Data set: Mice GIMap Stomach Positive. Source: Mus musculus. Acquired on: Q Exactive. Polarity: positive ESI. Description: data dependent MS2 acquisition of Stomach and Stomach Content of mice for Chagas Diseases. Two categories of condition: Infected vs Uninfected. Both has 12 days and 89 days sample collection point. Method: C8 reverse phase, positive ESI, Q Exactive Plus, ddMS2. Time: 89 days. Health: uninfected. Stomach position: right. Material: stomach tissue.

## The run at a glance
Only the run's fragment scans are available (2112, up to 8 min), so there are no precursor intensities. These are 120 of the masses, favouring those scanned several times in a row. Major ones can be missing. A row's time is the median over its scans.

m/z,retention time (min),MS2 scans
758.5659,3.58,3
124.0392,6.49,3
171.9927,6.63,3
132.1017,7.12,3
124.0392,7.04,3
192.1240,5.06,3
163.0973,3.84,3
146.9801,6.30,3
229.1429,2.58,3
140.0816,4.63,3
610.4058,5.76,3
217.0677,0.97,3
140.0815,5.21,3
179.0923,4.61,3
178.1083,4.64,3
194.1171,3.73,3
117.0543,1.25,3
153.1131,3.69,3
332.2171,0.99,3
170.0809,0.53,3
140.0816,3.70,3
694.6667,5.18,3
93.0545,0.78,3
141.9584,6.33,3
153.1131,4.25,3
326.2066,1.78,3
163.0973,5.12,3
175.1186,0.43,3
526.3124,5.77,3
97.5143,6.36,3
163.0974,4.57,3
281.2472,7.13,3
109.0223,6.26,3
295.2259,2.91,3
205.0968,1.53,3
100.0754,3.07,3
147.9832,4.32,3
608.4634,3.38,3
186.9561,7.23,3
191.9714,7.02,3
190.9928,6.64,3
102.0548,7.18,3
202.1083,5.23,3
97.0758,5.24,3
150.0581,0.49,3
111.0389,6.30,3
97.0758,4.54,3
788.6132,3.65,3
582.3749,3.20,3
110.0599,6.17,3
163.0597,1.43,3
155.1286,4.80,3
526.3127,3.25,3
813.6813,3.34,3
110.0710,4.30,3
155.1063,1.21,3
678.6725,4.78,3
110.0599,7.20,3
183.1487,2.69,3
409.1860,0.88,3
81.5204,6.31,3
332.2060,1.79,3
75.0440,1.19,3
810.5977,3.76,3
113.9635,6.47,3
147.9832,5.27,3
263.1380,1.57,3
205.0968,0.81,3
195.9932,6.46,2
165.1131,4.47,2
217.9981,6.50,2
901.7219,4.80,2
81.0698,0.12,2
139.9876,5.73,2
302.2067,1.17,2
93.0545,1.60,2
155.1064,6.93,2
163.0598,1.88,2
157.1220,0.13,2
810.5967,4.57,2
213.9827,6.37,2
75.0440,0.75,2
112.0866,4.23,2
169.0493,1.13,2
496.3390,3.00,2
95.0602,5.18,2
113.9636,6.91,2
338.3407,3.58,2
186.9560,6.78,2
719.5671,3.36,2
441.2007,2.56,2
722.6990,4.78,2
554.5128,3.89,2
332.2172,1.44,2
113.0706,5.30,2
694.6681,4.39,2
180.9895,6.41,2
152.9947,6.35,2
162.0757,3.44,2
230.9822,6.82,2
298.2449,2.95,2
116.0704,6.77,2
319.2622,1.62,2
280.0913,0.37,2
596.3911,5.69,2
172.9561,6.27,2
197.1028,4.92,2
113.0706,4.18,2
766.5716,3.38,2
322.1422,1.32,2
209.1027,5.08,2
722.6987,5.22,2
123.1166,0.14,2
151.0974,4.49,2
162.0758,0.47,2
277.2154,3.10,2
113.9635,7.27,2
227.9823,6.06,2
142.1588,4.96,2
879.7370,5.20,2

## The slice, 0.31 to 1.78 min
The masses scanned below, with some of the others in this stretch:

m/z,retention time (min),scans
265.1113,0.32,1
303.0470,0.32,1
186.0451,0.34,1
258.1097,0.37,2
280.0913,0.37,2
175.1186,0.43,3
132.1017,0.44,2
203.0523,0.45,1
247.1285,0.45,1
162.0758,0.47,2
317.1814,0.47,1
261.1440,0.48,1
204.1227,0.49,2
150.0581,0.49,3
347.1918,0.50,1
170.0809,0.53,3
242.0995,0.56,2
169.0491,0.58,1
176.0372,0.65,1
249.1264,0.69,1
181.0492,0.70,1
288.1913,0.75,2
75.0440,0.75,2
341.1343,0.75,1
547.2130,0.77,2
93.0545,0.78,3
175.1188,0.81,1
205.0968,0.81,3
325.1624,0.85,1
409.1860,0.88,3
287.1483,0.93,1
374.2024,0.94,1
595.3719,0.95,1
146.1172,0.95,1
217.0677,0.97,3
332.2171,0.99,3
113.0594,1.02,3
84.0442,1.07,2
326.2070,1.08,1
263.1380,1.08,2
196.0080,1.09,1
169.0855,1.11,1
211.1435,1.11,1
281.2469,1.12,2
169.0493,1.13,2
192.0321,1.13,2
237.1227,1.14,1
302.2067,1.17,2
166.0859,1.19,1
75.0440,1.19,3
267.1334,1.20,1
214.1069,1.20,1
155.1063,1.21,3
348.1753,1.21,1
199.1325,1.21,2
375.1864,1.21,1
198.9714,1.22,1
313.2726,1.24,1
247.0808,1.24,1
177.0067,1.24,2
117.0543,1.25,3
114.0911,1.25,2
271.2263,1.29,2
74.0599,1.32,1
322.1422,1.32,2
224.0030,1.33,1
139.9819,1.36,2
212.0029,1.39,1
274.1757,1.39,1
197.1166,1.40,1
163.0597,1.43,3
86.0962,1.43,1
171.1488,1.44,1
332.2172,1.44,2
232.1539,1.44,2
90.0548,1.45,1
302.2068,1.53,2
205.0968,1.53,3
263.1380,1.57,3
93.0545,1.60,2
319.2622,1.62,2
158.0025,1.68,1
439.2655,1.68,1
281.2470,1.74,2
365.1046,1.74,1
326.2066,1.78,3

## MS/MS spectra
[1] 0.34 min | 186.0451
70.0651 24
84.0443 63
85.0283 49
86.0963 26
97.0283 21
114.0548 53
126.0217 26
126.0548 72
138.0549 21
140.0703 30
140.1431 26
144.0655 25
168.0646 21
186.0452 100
Fragments with one fitting formula: 140.0703 C7H10NO2+, 138.0549 C7H8NO2+, 126.0548 C6H8NO2+, 114.0548 C5H8NO2+.

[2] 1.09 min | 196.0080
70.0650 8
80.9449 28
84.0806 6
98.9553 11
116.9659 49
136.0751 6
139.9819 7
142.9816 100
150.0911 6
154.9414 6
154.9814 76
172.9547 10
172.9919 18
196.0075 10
Reads as inorganic or metal-containing ion. Estimated probability 0.80.

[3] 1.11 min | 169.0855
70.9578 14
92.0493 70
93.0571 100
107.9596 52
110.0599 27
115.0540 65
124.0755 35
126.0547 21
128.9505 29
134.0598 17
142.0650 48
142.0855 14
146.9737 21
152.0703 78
Tentative composition C9H13O3+. A better scan would help confirm this. Some main peaks are unassigned, so the spectrum may be mixed.

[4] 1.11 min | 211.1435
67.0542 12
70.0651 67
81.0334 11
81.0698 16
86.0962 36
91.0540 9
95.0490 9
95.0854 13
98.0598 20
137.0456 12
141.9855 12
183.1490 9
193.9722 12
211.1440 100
[M+H]+ of C11H18N2O2; probably Cyclo(proline-leucine), CC(C)CC1NC(=O)C2CCCN2C1=O or a near isomer. Estimated probability 0.83. Class: Carboxylic acids and derivatives.
Annotated peaks: 67.0542 = C5H7+ (C6H12N2O2 lost); 70.0651 = C4H8N+ (C7H11NO2 lost); 81.0334 = C5H5O+ (C6H14N2O lost); 81.0698 = C6H9+ (C5H10N2O2 lost); 86.0962 = C5H12N+ (C6H7NO2 lost); 91.0540 = C7H7+ (C4H12N2O2 lost); 95.0490 = C6H7O+ (C5H12N2O lost); 95.0854 = C7H11+ (C4H8N2O2 lost); 98.0598 = C5H8NO+ (C6H11NO lost); 183.1490 = C10H19N2O+ (CO lost); 211.1440 = C11H19N2O2+ precursor
Candidates for C11H18N2O2 [M+H]+, with the chance of each: Cyclo(proline-leucine), CC(C)CC1NC(=O)C2CCCN2C1=O, p=0.48; not listed, p=0.52

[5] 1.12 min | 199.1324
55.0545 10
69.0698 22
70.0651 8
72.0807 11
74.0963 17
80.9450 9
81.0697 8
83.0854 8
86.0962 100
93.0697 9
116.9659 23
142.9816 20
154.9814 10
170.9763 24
Fragments with one fitting formula: 93.0697 C7H9+, 83.0854 C6H11+, 81.0697 C6H9+, 74.0963 C4H12N+, 69.0698 C5H9+, 55.0545 C4H7+.

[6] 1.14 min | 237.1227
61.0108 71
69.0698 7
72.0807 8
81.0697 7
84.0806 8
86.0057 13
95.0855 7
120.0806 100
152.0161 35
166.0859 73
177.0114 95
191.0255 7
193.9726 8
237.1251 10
C12H17N2O3+; most likely C12H16N2O3 as [M+H]+. No structure assigned.

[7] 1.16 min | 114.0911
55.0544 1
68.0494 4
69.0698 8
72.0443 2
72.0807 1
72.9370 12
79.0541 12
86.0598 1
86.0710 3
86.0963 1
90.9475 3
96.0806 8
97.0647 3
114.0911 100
Tentatively Caprolactam, OC1=NCCCCC1 (C6H11NO, [M+H]+). Estimated probability 0.53.
Annotated peaks: 55.0544 = C4H7+ (C2H5NO lost); 68.0494 = C4H6N+ (C2H6O lost); 69.0698 = C5H9+ (CH3NO lost); 72.0443 = C3H6NO+ (C3H6 lost); 72.0807 = C4H10N+ (C2H2O lost); 79.0541 = C6H7+ (H2O + NH3 lost); 86.0598 = C4H8NO+ (C2H4 lost); 86.0963 = C5H12N+ (CO lost); 96.0806 = C6H10N+ (H2O lost); 97.0647 = C6H9O+ (NH3 lost); 114.0911 = C6H12NO+ precursor
Candidates, with the chance of each: Caprolactam, OC1=NCCCCC1 as [M+H]+, p=0.53; Aminocaproic acid, NCCCCCC(=O)O as [M+H-H2O]+, p=0.04; not listed, p=0.43

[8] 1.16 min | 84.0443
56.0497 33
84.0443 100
C4H6NO+; most likely C4H5NO as [M+H]+. No structure assigned. Estimated probability 0.80.
Annotated peaks: 56.0497 = C3H6N+ (CO lost); 84.0443 = C4H6NO+ precursor

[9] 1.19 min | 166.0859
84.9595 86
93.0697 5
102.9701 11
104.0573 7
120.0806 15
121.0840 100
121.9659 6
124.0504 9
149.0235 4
Tentative composition C9H12NO2+. Some main peaks are unassigned, so the spectrum may be mixed.

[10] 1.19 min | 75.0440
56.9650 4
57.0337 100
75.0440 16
C3H7O2+; most likely C3H6O2 as [M+H]+. No structure assigned. Estimated probability 0.98.
Annotated peaks: 57.0337 = C3H5O+ (H2O lost); 75.0440 = C3H7O2+ precursor
Candidates, with the chance of each: propionate, CCC(=O)O as [M+H]+, p=0.21; Reuterin, O=CCCO as [M+H]+, p=0.13; Hydroxyacetone, CC(=O)CO as [M+H]+, p=0.11; Glycerol, OCC(O)CO as [M+H-H2O]+, p=0.05; not listed, p=0.50

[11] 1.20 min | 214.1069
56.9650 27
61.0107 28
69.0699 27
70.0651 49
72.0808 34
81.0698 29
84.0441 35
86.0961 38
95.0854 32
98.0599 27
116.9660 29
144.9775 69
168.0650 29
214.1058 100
The ion is C10H16NO4+. Estimated probability 0.99.
Annotated peaks: 69.0699 = C5H9+ (C5H7NO4 lost); 70.0651 = C4H8N+ (C6H8O4 lost); 72.0808 = C4H10N+ (C6H6O4 lost); 81.0698 = C6H9+ (C4H7NO4 lost); 84.0441 = C4H6NO+ (C6H10O3 lost); 86.0961 = C5H12N+ (C5H4O4 lost); 95.0854 = C7H11+ (C3H5NO4 lost); 98.0599 = C5H8NO+ (C5H8O3 lost); 168.0650 = C8H10NO3+ (C2H6O lost); 214.1058 = C10H16NO4+ precursor

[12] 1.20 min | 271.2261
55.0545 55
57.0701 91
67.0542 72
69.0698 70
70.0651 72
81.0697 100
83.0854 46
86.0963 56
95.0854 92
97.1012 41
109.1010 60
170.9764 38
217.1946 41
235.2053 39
Mass differences fit 2 H2O to 235.2053, 3 H2O to 217.1946. Fragments with one fitting formula: 109.1010 C8H13+, 97.1012 C7H13+, 95.0854 C7H11+, 83.0854 C6H11+, 81.0697 C6H9+, 70.0651 C4H8N+, 69.0698 C5H9+, 67.0542 C5H7+, 57.0701 C4H9+, 55.0545 C4H7+.

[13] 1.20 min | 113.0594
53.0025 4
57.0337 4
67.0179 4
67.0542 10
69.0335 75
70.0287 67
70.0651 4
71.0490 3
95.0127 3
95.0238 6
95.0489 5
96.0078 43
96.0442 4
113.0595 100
C6H9O2+; most likely C6H8O2 as [M+H]+. No structure assigned.

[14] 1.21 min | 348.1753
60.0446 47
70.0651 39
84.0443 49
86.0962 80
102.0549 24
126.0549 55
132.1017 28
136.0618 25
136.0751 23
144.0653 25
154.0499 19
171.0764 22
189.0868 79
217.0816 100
Tentatively Ser-Glu-Ile, CCC(C)C(NC(=O)C(CCC(=O)O)NC(=O)C(N)CO)C(=O)O or a related isomer (C14H25N3O7, [M+H]+). Estimated probability 0.51.
Annotated peaks: 60.0446 = C2H6NO+; 70.0651 = C4H8N+; 84.0443 = C4H6NO+; 86.0962 = C5H12N+; 102.0549 = C4H8NO2+; 126.0549 = C6H8NO2+; 132.1017 = C6H14NO2+; 136.0751 = C8H10NO+; 144.0653 = C6H10NO3+; 154.0499 = C7H8NO3+ (C7H18N2O4 lost); 171.0764 = C7H11N2O3+ (C7H15NO4 lost); 189.0868 = C7H13N2O4+ (C7H13NO3 lost); 217.0816 = C8H13N2O5+ (C6H13NO2 lost)
Candidates for C14H25N3O7 [M+H]+, with the chance of each: Ser-Glu-Ile, CCC(C)C(NC(=O)C(CCC(=O)O)NC(=O)C(N)CO)C(=O)O, p=0.12; Ser-Glu-Leu, CC(C)CC(NC(=O)C(CCC(=O)O)NC(=O)C(N)CO)C(=O)O, p=0.12; not listed, p=0.76

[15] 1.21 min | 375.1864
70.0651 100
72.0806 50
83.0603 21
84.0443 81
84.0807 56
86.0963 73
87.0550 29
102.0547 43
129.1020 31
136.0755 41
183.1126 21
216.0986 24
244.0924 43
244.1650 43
Tentatively Asn-Glu-Ile, CCC(C)C(NC(=O)C(CCC(=O)O)NC(=O)C(N)CC(N)=O)C(=O)O or a related isomer (C15H26N4O7, [M+H]+). Estimated probability 0.52.
Annotated peaks: 70.0651 = C4H8N+; 72.0806 = C4H10N+; 83.0603 = C4H7N2+; 84.0443 = C4H6NO+; 84.0807 = C5H10N+; 86.0963 = C5H12N+; 87.0550 = C3H7N2O+; 102.0547 = C4H8NO2+; 129.1020 = C6H13N2O+; 136.0755 = C8H10NO+; 183.1126 = C9H15N2O2+ (C6H12N2O5 lost); 244.0924 = C9H14N3O5+ (C6H13NO2 lost); 244.1650 = C11H22N3O3+ (C4H5NO4 lost)
Candidates for C15H26N4O7 [M+H]+, with the chance of each: Asn-Glu-Ile, CCC(C)C(NC(=O)C(CCC(=O)O)NC(=O)C(N)CC(N)=O)C(=O)O, p=0.34; Asn-Glu-Leu, CC(C)CC(NC(=O)C(CCC(=O)O)NC(=O)C(N)CC(N)=O)C(=O)O, p=0.03; not listed, p=0.63

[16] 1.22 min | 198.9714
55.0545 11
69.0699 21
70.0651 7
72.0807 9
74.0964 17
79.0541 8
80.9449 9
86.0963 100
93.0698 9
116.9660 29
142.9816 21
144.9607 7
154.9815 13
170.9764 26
Mass differences fit CO to 170.9764, CO2 to 154.9815.

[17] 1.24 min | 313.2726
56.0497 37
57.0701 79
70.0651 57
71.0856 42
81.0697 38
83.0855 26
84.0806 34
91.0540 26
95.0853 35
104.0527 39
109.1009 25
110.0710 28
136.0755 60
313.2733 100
Fragments with one fitting formula: 110.0710 C5H8N3+, 109.1009 C8H13+, 95.0853 C7H11+, 91.0540 C7H7+, 84.0806 C5H10N+, 83.0855 C6H11+, 81.0697 C6H9+, 71.0856 C5H11+, 70.0651 C4H8N+, 57.0701 C4H9+, 56.0497 C3H6N+.

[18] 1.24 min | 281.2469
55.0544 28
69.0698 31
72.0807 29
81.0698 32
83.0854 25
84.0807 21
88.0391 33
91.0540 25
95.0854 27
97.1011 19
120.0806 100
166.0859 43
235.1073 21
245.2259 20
Mass differences fit 2 H2O to 245.2259. Fragments with one fitting formula: 97.1011 C7H13+, 95.0854 C7H11+, 83.0854 C6H11+, 81.0698 C6H9+, 72.0807 C4H10N+, 69.0698 C5H9+, 55.0544 C4H7+.

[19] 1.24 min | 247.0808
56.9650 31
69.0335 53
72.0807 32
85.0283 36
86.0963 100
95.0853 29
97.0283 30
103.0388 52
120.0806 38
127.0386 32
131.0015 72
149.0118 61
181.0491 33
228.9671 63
Mass differences fit C6H10O5 to 85.0283. Fragments with one fitting formula: 127.0386 C6H7O3+, 120.0806 C8H10N+, 103.0388 C4H7O3+, 97.0283 C5H5O2+, 85.0283 C4H5O2+, 72.0807 C4H10N+, 69.0335 C4H5O+.

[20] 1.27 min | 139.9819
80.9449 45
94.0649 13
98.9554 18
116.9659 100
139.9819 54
Reads as inorganic or metal-containing ion. Estimated probability 0.80.

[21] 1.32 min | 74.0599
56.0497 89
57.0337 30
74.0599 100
Tentatively Aminoacetone, CC(=O)CN (C3H7NO, [M+H]+). Estimated probability 0.52.
Annotated peaks: 56.0497 = C3H6N+ (H2O lost); 57.0337 = C3H5O+ (NH3 lost); 74.0599 = C3H8NO+ precursor
Candidates for C3H7NO [M+H]+, with the chance of each: Aminoacetone, CC(=O)CN, p=0.52; not listed, p=0.48

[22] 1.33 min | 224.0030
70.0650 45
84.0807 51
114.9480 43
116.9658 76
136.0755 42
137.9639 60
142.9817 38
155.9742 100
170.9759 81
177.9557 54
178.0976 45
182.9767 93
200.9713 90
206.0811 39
Reads as inorganic or metal-containing ion. Estimated probability 0.80.

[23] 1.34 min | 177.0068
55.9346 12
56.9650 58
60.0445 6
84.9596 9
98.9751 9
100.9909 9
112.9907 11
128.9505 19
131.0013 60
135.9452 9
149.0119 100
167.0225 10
Reads as inorganic or metal-containing ion. Estimated probability 0.80.

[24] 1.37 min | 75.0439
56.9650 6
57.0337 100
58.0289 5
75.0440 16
C3H7O2+; most likely C3H6O2 as [M+H]+. No structure assigned. Estimated probability 0.98.
Annotated peaks: 57.0337 = C3H5O+ (H2O lost); 75.0440 = C3H7O2+ precursor
Candidates, with the chance of each: propionate, CCC(=O)O as [M+H]+, p=0.21; Reuterin, O=CCCO as [M+H]+, p=0.13; Hydroxyacetone, CC(=O)CO as [M+H]+, p=0.11; Glycerol, OCC(O)CO as [M+H-H2O]+, p=0.05; not listed, p=0.50

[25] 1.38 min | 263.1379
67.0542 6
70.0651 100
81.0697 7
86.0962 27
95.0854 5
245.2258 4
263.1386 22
[M+H]+ of C14H18N2O3; probably Prolylyphenylalanine, O=C(O)C(Cc1ccccc1)NC(=O)C1CCCN1 or a near isomer. Estimated probability 0.78. Class: Carboxylic acids and derivatives.
Annotated peaks: 67.0542 = C5H7+ (C9H12N2O3 lost); 70.0651 = C4H8N+ (C10H11NO3 lost); 81.0697 = C6H9+ (C8H10N2O3 lost); 86.0962 = C5H12N+ (C9H7NO3 lost); 95.0854 = C7H11+ (C7H8N2O3 lost); 263.1386 = C14H19N2O3+ precursor

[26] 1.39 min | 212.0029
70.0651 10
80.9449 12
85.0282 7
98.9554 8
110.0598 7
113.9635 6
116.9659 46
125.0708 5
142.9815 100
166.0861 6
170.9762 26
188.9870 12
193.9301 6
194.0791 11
Fragments with one fitting formula: 85.0282 C4H5O2+.

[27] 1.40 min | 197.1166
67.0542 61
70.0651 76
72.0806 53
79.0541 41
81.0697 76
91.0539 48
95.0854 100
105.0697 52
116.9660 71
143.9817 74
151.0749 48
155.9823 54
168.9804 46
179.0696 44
Mass differences fit C2H6O to 151.0749. Fragments with one fitting formula: 105.0697 C8H9+, 95.0854 C7H11+, 91.0539 C7H7+, 81.0697 C6H9+, 79.0541 C6H7+, 72.0806 C4H10N+, 67.0542 C5H7+.

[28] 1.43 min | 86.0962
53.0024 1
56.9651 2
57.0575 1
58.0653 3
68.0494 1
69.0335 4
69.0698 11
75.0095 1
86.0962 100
C5H12N+; most likely C5H11N as [M+H]+. No structure assigned. Estimated probability 0.80.
Annotated peaks: 58.0653 = C3H8N+ (C2H4 lost); 69.0698 = C5H9+ (NH3 lost); 86.0962 = C5H12N+ precursor
Candidates for C5H11N [M+H]+, with the chance of each: pentan-2-imine, CCCC(C)=N, p=0.09; Piperidine, C1CCNCC1, p=0.06; 2-methylbutan-1-imine, CCC(C)C=N, p=0.03; not listed, p=0.82

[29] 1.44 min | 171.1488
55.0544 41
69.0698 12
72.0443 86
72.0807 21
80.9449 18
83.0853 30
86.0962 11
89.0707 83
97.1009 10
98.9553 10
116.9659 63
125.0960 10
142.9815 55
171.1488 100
C9H19N2O+; most likely C9H18N2O as [M+H]+. No structure assigned. Estimated probability 0.84.
Annotated peaks: 55.0544 = C4H7+ (C5H12N2O lost); 69.0698 = C5H9+ (C4H10N2O lost); 72.0443 = C3H6NO+ (C6H13N lost); 72.0807 = C4H10N+ (C5H9NO lost); 83.0853 = C6H11+ (C3H8N2O lost); 86.0962 = C5H12N+ (C4H7NO lost); 89.0707 = C3H9N2O+ (C6H10 lost); 97.1009 = C7H13+ (C2H6N2O lost); 125.0960 = C8H13O+ (CH6N2 lost); 171.1488 = C9H19N2O+ precursor
Candidates for C9H18N2O [M+H]+, with the chance of each: 3-Cyclohexyl-1,1-dimethylurea, CN(C)C(=O)NC1CCCCC1, p=0.16; not listed, p=0.84

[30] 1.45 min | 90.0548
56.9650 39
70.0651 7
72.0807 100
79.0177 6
The ion is C3H8NO2+. Some main peaks are unassigned, so the spectrum may be mixed.

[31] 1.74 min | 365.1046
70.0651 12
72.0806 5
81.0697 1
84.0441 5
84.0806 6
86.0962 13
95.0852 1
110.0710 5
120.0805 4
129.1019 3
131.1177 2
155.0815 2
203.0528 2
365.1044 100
Mass differences fit C6H10O5 to 203.0528. Fragments with one fitting formula: 155.0815 C7H11N2O2+, 131.1177 C6H15N2O+, 129.1019 C6H13N2O+, 120.0805 C8H10N+, 110.0710 C5H8N3+, 95.0852 C7H11+, 86.0962 C5H12N+, 84.0806 C5H10N+, 84.0441 C4H6NO+, 81.0697 C6H9+, 72.0806 C4H10N+, 70.0651 C4H8N+.

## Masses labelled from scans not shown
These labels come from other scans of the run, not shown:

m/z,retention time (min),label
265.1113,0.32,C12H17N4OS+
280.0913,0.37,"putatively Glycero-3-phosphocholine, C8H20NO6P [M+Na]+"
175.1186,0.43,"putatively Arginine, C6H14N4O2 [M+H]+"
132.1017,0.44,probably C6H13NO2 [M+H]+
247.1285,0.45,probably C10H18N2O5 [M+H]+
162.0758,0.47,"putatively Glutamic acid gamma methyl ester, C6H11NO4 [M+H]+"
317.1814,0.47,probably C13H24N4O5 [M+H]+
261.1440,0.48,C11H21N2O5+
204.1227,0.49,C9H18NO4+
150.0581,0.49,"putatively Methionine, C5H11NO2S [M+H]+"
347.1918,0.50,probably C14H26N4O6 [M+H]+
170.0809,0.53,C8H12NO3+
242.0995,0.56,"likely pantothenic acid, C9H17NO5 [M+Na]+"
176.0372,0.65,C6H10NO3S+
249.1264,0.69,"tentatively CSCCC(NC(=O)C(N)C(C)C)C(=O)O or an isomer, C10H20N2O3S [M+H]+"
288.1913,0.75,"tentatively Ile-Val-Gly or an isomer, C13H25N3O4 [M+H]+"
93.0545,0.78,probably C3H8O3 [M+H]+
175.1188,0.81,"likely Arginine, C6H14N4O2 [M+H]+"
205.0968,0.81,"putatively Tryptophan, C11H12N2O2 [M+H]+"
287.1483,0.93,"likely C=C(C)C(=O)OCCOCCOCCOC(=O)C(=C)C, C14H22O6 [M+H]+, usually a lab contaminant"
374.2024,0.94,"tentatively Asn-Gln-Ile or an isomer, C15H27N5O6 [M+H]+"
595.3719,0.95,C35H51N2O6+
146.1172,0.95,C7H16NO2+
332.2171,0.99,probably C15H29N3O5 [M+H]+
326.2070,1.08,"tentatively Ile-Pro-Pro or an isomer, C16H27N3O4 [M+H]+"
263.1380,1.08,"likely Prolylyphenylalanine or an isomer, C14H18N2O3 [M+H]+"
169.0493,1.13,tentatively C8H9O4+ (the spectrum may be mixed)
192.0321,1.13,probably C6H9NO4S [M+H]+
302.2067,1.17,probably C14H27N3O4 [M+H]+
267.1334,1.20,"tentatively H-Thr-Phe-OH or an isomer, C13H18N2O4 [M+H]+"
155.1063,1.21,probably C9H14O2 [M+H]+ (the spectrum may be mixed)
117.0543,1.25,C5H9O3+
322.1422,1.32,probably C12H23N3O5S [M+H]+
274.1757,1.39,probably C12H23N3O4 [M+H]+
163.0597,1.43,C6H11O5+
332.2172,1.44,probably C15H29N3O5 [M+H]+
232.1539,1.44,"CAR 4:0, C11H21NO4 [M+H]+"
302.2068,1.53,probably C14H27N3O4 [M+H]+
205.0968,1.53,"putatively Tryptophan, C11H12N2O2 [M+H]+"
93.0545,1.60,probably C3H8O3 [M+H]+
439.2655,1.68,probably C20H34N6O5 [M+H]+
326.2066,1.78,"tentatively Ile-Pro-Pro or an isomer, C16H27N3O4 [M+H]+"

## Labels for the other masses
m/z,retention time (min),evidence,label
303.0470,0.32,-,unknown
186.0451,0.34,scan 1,unknown
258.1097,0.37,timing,probably [M+H]+ of the molecule that gives 280.0913 (putatively Glycero-3-phosphocholine)
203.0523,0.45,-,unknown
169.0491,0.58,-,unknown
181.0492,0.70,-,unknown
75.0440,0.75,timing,probably [M+H-H2O]+ of the molecule that gives 93.0545 (C3H8O3)
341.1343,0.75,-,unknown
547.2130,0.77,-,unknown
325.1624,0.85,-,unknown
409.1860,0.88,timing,probably [2M+H]+ of the molecule that gives 205.0968 (putatively Tryptophan)
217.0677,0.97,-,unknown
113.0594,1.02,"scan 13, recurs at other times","probably C6H8O2 [M+H]+ (perhaps background, or a peak's tail)"
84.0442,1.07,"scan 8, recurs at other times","probably C4H5NO [M+H]+ (perhaps background, or a peak's tail)"
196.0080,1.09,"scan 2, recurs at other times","probably an inorganic or metal-containing ion (perhaps background, or a peak's tail)"
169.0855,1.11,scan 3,tentatively C9H13O3+ (the spectrum may be mixed)
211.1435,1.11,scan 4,"likely Cyclo(proline-leucine) or an isomer, C11H18N2O2 [M+H]+"
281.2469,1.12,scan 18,unknown
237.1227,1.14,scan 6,probably C12H16N2O3 [M+H]+
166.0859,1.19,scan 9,tentatively C9H12NO2+ (the spectrum may be mixed)
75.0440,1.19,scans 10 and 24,probably C3H6O2 [M+H]+
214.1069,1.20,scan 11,C10H16NO4+
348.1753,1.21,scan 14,"tentatively Ser-Glu-Ile or an isomer, C14H25N3O7 [M+H]+"
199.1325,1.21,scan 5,unknown
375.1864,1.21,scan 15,"tentatively Asn-Glu-Ile or an isomer, C15H26N4O7 [M+H]+"
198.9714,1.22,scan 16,unknown
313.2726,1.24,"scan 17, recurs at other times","unknown (perhaps background, or a peak's tail)"
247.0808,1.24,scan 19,unknown
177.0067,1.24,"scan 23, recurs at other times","probably an inorganic or metal-containing ion (perhaps background, or a peak's tail)"
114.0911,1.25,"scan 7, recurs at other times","tentatively Caprolactam, C6H11NO [M+H]+, usually a lab contaminant (perhaps background, or a peak's tail)"
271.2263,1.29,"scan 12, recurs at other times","unknown (perhaps background, or a peak's tail)"
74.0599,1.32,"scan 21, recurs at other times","tentatively Aminoacetone, C3H7NO [M+H]+ (perhaps background, or a peak's tail)"
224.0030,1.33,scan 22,probably an inorganic or metal-containing ion
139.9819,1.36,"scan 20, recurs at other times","probably an inorganic or metal-containing ion (perhaps background, or a peak's tail)"
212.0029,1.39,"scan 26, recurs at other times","unknown (perhaps background, or a peak's tail)"
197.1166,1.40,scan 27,unknown
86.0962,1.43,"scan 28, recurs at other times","probably C5H11N [M+H]+ (perhaps background, or a peak's tail)"
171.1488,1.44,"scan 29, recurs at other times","probably C9H18N2O [M+H]+ (perhaps background, or a peak's tail)"
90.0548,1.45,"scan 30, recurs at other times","probably C3H8NO2+ (the spectrum may be mixed) (perhaps background, or a peak's tail)"
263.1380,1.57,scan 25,"likely Prolylyphenylalanine or an isomer, C14H18N2O3 [M+H]+"
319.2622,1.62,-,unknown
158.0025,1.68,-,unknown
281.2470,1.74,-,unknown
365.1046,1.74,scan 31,unknown

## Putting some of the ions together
- At 0.37 min, 2 masses probably come from one molecule, putatively Glycero-3-phosphocholine (C8H20NO6P): 280.0913 [M+Na]+ and 258.1097 [M+H]+.
- At 0.78 min, 2 masses probably come from one molecule, C3H8O3: 93.0545 [M+H]+ and 75.0440 [M+H-H2O]+.
- At 0.81 min, 2 masses probably come from one molecule, putatively Tryptophan (C11H12N2O2): 205.0968 [M+H]+ and 409.1860 [2M+H]+.